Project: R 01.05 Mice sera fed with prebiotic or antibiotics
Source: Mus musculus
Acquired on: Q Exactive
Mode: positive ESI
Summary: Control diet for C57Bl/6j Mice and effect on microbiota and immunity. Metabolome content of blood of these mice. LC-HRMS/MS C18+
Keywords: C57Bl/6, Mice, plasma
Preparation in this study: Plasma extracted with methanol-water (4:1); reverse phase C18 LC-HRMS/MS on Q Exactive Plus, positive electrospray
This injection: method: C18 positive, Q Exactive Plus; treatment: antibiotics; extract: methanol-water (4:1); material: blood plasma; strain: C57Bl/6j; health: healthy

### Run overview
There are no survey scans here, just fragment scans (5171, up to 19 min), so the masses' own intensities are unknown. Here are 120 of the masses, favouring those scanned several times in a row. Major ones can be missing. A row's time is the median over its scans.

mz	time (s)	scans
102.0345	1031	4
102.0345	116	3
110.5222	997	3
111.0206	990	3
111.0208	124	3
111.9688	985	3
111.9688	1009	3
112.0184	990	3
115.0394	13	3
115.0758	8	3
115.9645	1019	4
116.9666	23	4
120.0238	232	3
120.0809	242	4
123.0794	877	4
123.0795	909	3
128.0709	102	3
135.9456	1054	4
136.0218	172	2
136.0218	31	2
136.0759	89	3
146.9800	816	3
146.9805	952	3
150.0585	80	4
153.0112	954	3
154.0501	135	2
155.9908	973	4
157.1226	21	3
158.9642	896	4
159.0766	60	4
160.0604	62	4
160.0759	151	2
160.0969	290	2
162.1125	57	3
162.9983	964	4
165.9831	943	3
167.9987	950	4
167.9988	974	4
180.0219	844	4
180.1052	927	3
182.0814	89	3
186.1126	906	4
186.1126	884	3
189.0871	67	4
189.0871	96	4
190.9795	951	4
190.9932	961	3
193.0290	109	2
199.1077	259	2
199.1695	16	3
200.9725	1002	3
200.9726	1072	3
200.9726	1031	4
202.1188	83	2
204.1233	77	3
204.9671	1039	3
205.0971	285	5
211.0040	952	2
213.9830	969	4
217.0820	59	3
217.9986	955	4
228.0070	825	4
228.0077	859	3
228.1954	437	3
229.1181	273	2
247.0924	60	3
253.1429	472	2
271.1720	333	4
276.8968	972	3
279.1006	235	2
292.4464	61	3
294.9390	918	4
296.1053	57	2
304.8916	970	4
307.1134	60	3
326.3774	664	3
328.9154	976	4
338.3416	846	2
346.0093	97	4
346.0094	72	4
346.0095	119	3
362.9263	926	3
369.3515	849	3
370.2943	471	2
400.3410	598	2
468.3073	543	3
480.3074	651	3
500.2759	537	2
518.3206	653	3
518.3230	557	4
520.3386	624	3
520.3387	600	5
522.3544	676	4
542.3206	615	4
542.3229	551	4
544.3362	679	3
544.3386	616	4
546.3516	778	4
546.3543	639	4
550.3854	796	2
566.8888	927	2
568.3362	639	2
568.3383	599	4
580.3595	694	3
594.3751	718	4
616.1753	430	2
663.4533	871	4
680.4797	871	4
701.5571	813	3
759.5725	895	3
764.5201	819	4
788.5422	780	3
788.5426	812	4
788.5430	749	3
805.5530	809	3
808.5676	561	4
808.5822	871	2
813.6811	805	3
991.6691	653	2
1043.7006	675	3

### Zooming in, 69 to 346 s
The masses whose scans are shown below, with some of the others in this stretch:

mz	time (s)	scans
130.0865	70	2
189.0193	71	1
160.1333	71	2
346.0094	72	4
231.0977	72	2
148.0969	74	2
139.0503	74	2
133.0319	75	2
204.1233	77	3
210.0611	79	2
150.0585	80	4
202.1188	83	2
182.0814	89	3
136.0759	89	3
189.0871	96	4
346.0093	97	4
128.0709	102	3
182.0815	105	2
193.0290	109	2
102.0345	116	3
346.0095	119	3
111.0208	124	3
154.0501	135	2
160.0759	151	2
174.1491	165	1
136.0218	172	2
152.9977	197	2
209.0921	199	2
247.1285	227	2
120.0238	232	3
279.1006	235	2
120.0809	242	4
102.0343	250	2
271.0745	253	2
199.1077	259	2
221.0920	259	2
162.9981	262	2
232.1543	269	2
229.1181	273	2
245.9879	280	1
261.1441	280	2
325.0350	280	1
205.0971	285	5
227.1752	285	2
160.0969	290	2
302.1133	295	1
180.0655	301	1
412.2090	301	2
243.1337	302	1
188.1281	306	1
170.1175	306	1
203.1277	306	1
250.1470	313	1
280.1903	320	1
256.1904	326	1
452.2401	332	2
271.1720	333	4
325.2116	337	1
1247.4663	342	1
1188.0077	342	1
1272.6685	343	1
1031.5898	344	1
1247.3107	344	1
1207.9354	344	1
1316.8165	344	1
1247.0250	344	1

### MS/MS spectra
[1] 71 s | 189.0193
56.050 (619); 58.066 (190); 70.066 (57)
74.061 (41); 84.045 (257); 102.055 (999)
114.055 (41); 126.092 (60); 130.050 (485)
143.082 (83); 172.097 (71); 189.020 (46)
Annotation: The ion is C5H10NaO4S+. This ion alone may not settle the call. Much of the strong signal is not assigned to this ion.

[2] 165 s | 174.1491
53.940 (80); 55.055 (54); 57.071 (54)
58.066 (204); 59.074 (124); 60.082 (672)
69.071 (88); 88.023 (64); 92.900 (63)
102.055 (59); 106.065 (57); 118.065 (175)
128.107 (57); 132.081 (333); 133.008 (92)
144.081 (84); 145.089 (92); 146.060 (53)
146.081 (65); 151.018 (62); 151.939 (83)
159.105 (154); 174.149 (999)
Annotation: The ion is C9H20NO2+.

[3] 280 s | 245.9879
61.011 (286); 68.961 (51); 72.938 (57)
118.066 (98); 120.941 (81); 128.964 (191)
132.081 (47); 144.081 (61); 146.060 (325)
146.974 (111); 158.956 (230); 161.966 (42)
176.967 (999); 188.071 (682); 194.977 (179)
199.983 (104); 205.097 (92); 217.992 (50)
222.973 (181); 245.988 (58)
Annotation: Precursor loses CH2O2 to 199.983.

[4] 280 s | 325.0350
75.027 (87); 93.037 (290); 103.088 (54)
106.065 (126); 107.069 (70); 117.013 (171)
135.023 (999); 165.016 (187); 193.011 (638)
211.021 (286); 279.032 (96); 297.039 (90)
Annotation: Candidate ion formulas, none certain: C12H14NaO7S+, score 0.37.

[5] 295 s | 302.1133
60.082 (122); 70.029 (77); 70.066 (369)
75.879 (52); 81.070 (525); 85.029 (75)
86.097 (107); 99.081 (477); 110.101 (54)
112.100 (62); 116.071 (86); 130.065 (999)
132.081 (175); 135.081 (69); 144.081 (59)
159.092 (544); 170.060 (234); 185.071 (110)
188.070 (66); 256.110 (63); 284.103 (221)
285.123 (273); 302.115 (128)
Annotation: Best formula C15H15N3O4 as [M+H]+; not identified further.
Annotated peaks: 60.082 C3H10N+; 70.029 C3H4NO+; 70.066 C4H8N+; 81.070 C6H9+; 85.029 C4H5O2+; 99.081 C6H11O+; 116.071 C5H10NO2+; 130.065 C9H8N+; 132.081 C9H10N+; 135.081 C9H11O+; 144.081 C10H10N+; 159.092 C10H11N2+; 170.060 C11H8NO+; 185.071 C11H9N2O+; 188.070 C11H10NO2+; 256.110 C14H14N3O2+ (loss of CH2O2); 284.103 C15H14N3O3+ (loss of H2O); 302.115 C15H16N3O4+ (precursor)

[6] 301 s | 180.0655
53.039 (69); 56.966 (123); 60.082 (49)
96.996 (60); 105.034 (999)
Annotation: The ion is C9H10NO3+. Class: Benzene and substituted derivatives.
Annotated peaks: 53.039 C4H5+; 105.034 C7H5O+ (loss of C2H5NO2)

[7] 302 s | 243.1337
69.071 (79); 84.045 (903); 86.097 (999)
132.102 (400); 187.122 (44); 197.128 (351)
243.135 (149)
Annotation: The ion is C11H19N2O4+. Class: Carboxylic acids and derivatives.
Annotated peaks: 69.071 C5H9+; 84.045 C4H6NO+; 86.097 C5H12N+; 132.102 C6H14NO2+; 197.128 C10H17N2O2+ (loss of CH2O2); 243.135 C11H19N2O4+ (precursor)

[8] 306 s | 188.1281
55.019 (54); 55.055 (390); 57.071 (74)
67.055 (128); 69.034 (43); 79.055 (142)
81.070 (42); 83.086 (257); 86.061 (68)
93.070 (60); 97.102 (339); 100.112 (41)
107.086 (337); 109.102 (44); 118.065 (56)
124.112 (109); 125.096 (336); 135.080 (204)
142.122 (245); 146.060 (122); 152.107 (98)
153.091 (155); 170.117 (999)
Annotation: [M+H]+ of C9H17NO3; best candidate, uncertain: 9-amino-9-oxononanoic acid, NC(=O)CCCCCCCC(=O)O.
Annotated peaks: 55.019 C3H3O+; 55.055 C4H7+; 57.071 C4H9+; 67.055 C5H7+; 69.034 C4H5O+; 79.055 C6H7+; 81.070 C6H9+; 83.086 C6H11+; 86.061 C4H8NO+; 93.070 C7H9+; 97.102 C7H13+ (loss of C2H5NO3); 100.112 C6H14N+ (loss of C3H4O3); 107.086 C8H11+; 109.102 C8H13+ (loss of CH5NO3); 118.065 C8H8N+; 124.112 C8H14N+ (loss of CH2O2 + H2O); 125.096 C8H13O+ (loss of CH5NO2); 135.080 C9H11O+ (loss of 2 H2O + NH3); 142.122 C8H16NO+ (loss of CH2O2); 152.107 C9H14NO+ (loss of 2 H2O); 153.091 C9H13O2+ (loss of H2O + NH3); 170.117 C9H16NO2+ (loss of H2O)
Structure candidates for C9H17NO3 [M+H]+, most likely first: 9-amino-9-oxononanoic acid, NC(=O)CCCCCCCC(=O)O (0.51); 8-amino-7-oxononanoic acid, CC(N)C(=O)CCCCCC(=O)O (0.07); 8-amino-2-methyl-8-oxooctanoic acid, CC(CCCCCC(N)=O)C(=O)O (0.05); other (0.37)

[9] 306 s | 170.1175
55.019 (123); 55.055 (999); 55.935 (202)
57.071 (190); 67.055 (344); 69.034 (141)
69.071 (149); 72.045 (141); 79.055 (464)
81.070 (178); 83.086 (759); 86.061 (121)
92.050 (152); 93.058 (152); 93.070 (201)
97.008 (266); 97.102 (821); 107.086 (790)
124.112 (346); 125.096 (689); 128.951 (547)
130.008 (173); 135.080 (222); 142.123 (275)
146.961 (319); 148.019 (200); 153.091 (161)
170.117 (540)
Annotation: Comes out with scan 8, and together they fit one molecule, C9H17NO3, as [M+H]+ there and [M+H-H2O]+ here. So this ion is probably C9H16NO2+.
Annotated peaks: 55.019 C3H3O+; 55.055 C4H7+; 57.071 C4H9+; 67.055 C5H7+; 69.034 C4H5O+; 69.071 C5H9+; 72.045 C3H6NO+ (loss of C6H10O); 79.055 C6H7+ (loss of C3H9NO2); 81.070 C6H9+ (loss of C3H7NO2); 83.086 C6H11+ (loss of C3H5NO2); 86.061 C4H8NO+ (loss of C5H8O); 92.050 C6H6N+; 93.058 C6H7N+•; 93.070 C7H9+ (loss of C2H7NO2); 97.102 C7H13+ (loss of C2H3NO2); 107.086 C8H11+ (loss of CH5NO2); 124.112 C8H14N+ (loss of CH2O2); 125.096 C8H13O+ (loss of CH3NO); 135.080 C9H11O+ (loss of H2O + NH3); 142.123 C8H16NO+ (loss of CO); 153.091 C9H13O2+ (loss of NH3); 170.117 C9H16NO2+ (precursor)
Structure candidates, most likely first: 9-amino-9-oxononanoic acid, NC(=O)CCCCCCCC(=O)O as [M+H-H2O]+ (0.07); azecane-2,10-dione, O=C1CCCCCCCC(=O)N1 as [M+H]+ (0.06); other (0.87)

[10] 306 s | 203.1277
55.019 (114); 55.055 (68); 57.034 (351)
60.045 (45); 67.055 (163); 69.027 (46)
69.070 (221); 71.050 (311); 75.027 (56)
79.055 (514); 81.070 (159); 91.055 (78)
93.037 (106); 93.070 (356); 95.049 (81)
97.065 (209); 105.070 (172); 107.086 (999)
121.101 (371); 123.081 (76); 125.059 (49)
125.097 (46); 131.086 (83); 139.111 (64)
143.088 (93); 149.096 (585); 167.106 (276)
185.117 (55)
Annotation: C10H19O4+; most likely C10H18O4 as [M+H]+. No structure assigned.
Annotated peaks: 55.019 C3H3O+; 55.055 C4H7+; 57.034 C3H5O+; 67.055 C5H7+; 69.070 C5H9+; 71.050 C4H7O+; 79.055 C6H7+; 81.070 C6H9+; 91.055 C7H7+; 93.070 C7H9+; 95.049 C6H7O+; 97.065 C6H9O+; 105.070 C8H9+; 107.086 C8H11+; 121.101 C9H13+; 123.081 C8H11O+; 125.059 C7H9O2+; 125.097 C8H13O+ (loss of C2H6O3); 131.086 C10H11+; 139.111 C9H15O+ (loss of CH2O2 + H2O); 149.096 C10H13O+ (loss of 3 H2O); 167.106 C10H15O2+ (loss of 2 H2O); 185.117 C10H17O3+ (loss of H2O)

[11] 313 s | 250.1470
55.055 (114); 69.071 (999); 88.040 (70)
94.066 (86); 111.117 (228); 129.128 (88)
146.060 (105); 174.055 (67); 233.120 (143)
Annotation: The ion is C11H24NO3S+.
Annotated peaks: 55.055 C4H7+; 69.071 C5H9+; 88.040 C3H6NO2+; 94.066 C6H8N+; 111.117 C8H15+; 129.128 C8H17O+

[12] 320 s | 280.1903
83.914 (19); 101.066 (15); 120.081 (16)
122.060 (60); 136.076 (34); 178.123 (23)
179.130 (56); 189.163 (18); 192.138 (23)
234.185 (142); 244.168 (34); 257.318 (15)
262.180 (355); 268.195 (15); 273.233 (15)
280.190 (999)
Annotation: C16H26NO3+; most likely C16H25NO3 as [M+H]+. No structure assigned.
Annotated peaks: 120.081 C8H10N+; 122.060 C7H8NO+; 136.076 C8H10NO+; 178.123 C11H16NO+; 192.138 C12H18NO+ (loss of C4H8O2); 234.185 C15H24NO+ (loss of CH2O2); 262.180 C16H24NO2+ (loss of H2O); 280.190 C16H26NO3+ (precursor)

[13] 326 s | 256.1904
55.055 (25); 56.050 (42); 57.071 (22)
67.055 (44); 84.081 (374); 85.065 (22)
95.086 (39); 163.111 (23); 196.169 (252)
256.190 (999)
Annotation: C14H26NO3+; most likely C14H25NO3 as [M+H]+. No structure assigned.
Annotated peaks: 55.055 C4H7+; 56.050 C3H6N+; 57.071 C4H9+; 67.055 C5H7+; 84.081 C5H10N+; 85.065 C5H9O+; 95.086 C7H11+; 196.169 C12H22NO+ (loss of C2H4O2); 256.190 C14H26NO3+ (precursor)
Structure candidates for C14H25NO3 [M+H]+, most likely first: 2-[1-(2-hydroxycycloheptyl)piperidin-2-yl]acetic acid, O=C(O)CC1CCCCN1C1CCCCCC1O (0.24); other (0.76)

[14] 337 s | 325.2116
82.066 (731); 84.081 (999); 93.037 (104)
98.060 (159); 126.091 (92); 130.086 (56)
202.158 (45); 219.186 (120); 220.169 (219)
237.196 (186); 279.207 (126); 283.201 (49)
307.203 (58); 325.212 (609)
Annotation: The ion is C17H29N2O4+.
Annotated peaks: 82.066 C5H8N+; 84.081 C5H10N+; 98.060 C5H8NO+; 126.091 C7H12NO+; 130.086 C6H12NO2+; 202.158 C14H20N+; 219.186 C14H23N2+; 220.169 C14H22NO+; 237.196 C14H25N2O+ (loss of C3H4O3); 279.207 C16H27N2O2+ (loss of CH2O2); 283.201 C15H27N2O3+ (loss of C2H2O); 307.203 C17H27N2O3+ (loss of H2O); 325.212 C17H29N2O4+ (precursor)

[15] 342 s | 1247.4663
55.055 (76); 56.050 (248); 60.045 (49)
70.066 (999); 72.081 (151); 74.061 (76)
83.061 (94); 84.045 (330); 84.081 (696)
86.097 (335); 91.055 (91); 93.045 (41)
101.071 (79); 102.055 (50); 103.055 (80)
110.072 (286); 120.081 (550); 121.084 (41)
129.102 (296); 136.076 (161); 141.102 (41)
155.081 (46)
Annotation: No annotation.

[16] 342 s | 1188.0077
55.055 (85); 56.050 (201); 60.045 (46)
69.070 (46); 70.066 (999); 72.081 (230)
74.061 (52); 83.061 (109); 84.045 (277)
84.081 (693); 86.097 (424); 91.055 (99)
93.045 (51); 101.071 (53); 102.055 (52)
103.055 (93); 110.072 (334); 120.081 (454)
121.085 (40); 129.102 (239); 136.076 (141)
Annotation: Unknown.

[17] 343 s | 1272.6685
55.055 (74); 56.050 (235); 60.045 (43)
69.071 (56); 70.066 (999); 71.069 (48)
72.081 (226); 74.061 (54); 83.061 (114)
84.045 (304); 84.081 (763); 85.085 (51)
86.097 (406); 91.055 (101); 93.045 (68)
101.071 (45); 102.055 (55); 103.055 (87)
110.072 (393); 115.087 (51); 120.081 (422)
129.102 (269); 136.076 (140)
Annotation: Not annotated.

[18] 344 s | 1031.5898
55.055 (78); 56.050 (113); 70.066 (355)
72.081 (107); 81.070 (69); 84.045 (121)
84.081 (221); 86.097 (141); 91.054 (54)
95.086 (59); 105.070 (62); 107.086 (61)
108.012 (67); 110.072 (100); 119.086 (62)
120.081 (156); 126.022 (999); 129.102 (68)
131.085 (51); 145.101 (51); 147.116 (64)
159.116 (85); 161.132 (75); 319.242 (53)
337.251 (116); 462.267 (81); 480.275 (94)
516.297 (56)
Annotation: The ion is C52H91N2O14S2+.
Annotated peaks: 55.055 C4H7+; 56.050 C3H6N+; 70.066 C4H8N+; 72.081 C4H10N+; 81.070 C6H9+; 84.045 C4H6NO+; 84.081 C5H10N+; 86.097 C5H12N+; 91.054 C7H7+; 95.086 C7H11+; 105.070 C8H9+; 107.086 C8H11+; 108.012 C2H6NO2S+; 119.086 C9H11+; 120.081 C8H10N+; 126.022 C2H8NO3S+; 129.102 C6H13N2O+; 131.085 C10H11+; 145.101 C11H13+; 147.116 C11H15+; 161.132 C12H17+

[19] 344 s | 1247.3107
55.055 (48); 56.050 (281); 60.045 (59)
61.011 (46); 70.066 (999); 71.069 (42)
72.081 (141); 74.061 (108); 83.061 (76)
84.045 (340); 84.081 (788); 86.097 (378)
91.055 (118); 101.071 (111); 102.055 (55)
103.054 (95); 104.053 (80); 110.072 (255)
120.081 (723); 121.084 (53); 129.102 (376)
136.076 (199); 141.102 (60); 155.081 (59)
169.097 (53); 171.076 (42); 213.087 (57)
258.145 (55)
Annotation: Not annotated.

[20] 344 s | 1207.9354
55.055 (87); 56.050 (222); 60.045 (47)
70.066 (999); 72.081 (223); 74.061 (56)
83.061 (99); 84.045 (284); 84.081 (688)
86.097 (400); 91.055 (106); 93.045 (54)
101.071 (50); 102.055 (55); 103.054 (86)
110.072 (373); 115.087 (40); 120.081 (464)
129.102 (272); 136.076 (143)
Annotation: No confident match or formula.

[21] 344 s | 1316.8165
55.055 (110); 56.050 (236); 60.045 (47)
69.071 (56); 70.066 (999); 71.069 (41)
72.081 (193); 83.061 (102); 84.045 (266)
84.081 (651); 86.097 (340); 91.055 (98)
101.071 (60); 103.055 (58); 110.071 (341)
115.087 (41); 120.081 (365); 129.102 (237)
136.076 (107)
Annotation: Not annotated.

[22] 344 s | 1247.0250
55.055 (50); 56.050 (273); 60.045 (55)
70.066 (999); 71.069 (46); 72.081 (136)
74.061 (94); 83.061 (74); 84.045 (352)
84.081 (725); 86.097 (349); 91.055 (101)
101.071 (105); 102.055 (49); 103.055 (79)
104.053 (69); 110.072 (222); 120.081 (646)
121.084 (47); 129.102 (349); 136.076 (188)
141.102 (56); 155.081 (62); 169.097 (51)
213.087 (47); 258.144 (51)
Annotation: Unknown.

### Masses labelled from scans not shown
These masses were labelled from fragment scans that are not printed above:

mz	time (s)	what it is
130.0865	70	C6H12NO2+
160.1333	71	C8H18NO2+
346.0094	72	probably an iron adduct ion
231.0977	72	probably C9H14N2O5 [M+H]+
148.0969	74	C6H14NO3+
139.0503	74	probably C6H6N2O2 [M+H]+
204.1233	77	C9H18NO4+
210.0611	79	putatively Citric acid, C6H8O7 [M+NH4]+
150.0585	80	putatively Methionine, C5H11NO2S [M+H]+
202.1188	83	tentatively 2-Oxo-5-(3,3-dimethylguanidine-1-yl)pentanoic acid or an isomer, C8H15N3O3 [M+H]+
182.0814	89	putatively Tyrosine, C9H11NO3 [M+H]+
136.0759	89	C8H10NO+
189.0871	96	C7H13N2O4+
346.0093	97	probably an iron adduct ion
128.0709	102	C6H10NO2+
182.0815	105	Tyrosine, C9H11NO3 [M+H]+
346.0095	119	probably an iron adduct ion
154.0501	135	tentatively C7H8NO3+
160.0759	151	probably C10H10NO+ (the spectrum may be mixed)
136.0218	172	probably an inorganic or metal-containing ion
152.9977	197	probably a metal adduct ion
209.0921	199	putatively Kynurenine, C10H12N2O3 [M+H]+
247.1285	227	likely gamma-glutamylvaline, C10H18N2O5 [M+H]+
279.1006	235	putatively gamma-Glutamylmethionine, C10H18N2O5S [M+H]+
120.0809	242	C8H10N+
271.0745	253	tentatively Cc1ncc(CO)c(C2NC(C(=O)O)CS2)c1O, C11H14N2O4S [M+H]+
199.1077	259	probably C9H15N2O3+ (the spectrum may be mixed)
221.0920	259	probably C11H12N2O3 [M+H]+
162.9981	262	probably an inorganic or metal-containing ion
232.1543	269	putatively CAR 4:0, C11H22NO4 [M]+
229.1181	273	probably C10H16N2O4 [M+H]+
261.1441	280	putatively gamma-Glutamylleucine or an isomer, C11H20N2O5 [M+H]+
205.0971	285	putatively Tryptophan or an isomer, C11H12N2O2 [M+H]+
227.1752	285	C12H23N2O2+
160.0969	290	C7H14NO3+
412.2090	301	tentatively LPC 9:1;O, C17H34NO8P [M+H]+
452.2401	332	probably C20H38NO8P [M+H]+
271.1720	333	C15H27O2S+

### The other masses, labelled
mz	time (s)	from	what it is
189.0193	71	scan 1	probably C5H10NaO4S+ (the spectrum may be mixed)
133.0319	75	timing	probably [M+H-NH3]+ of the molecule that gives 150.0585 (putatively Methionine)
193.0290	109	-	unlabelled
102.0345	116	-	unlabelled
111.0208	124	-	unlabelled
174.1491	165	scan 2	probably C9H20NO2+
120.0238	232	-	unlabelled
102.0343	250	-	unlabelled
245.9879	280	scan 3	unlabelled
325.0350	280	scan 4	unlabelled
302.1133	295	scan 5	probably C15H15N3O4 [M+H]+
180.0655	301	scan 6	C9H10NO3+
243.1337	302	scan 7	C11H19N2O4+
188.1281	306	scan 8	tentatively 9-amino-9-oxononanoic acid, C9H17NO3 [M+H]+
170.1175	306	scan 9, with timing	probably [M+H-H2O]+ of the molecule that gives 188.1281 (tentatively 9-amino-9-oxononanoic acid)
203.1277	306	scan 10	probably C10H18O4 [M+H]+
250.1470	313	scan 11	C11H24NO3S+
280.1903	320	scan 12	probably C16H25NO3 [M+H]+
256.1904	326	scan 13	probably C14H25NO3 [M+H]+
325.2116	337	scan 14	C17H29N2O4+
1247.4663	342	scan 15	unlabelled
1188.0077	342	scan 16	unlabelled
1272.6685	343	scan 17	unlabelled
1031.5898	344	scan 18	C52H91N2O14S2+
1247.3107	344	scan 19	unlabelled
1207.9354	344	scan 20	unlabelled
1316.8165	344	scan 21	unlabelled
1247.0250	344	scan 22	unlabelled

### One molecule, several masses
- At 80 s, 2 masses probably come from one molecule, putatively Methionine (C5H11NO2S): 150.0585 [M+H]+ and 133.0319 [M+H-NH3]+.
- At 306 s, 2 masses probably come from one molecule, tentatively 9-amino-9-oxononanoic acid (C9H17NO3): 188.1281 [M+H]+ and 170.1175 [M+H-H2O]+.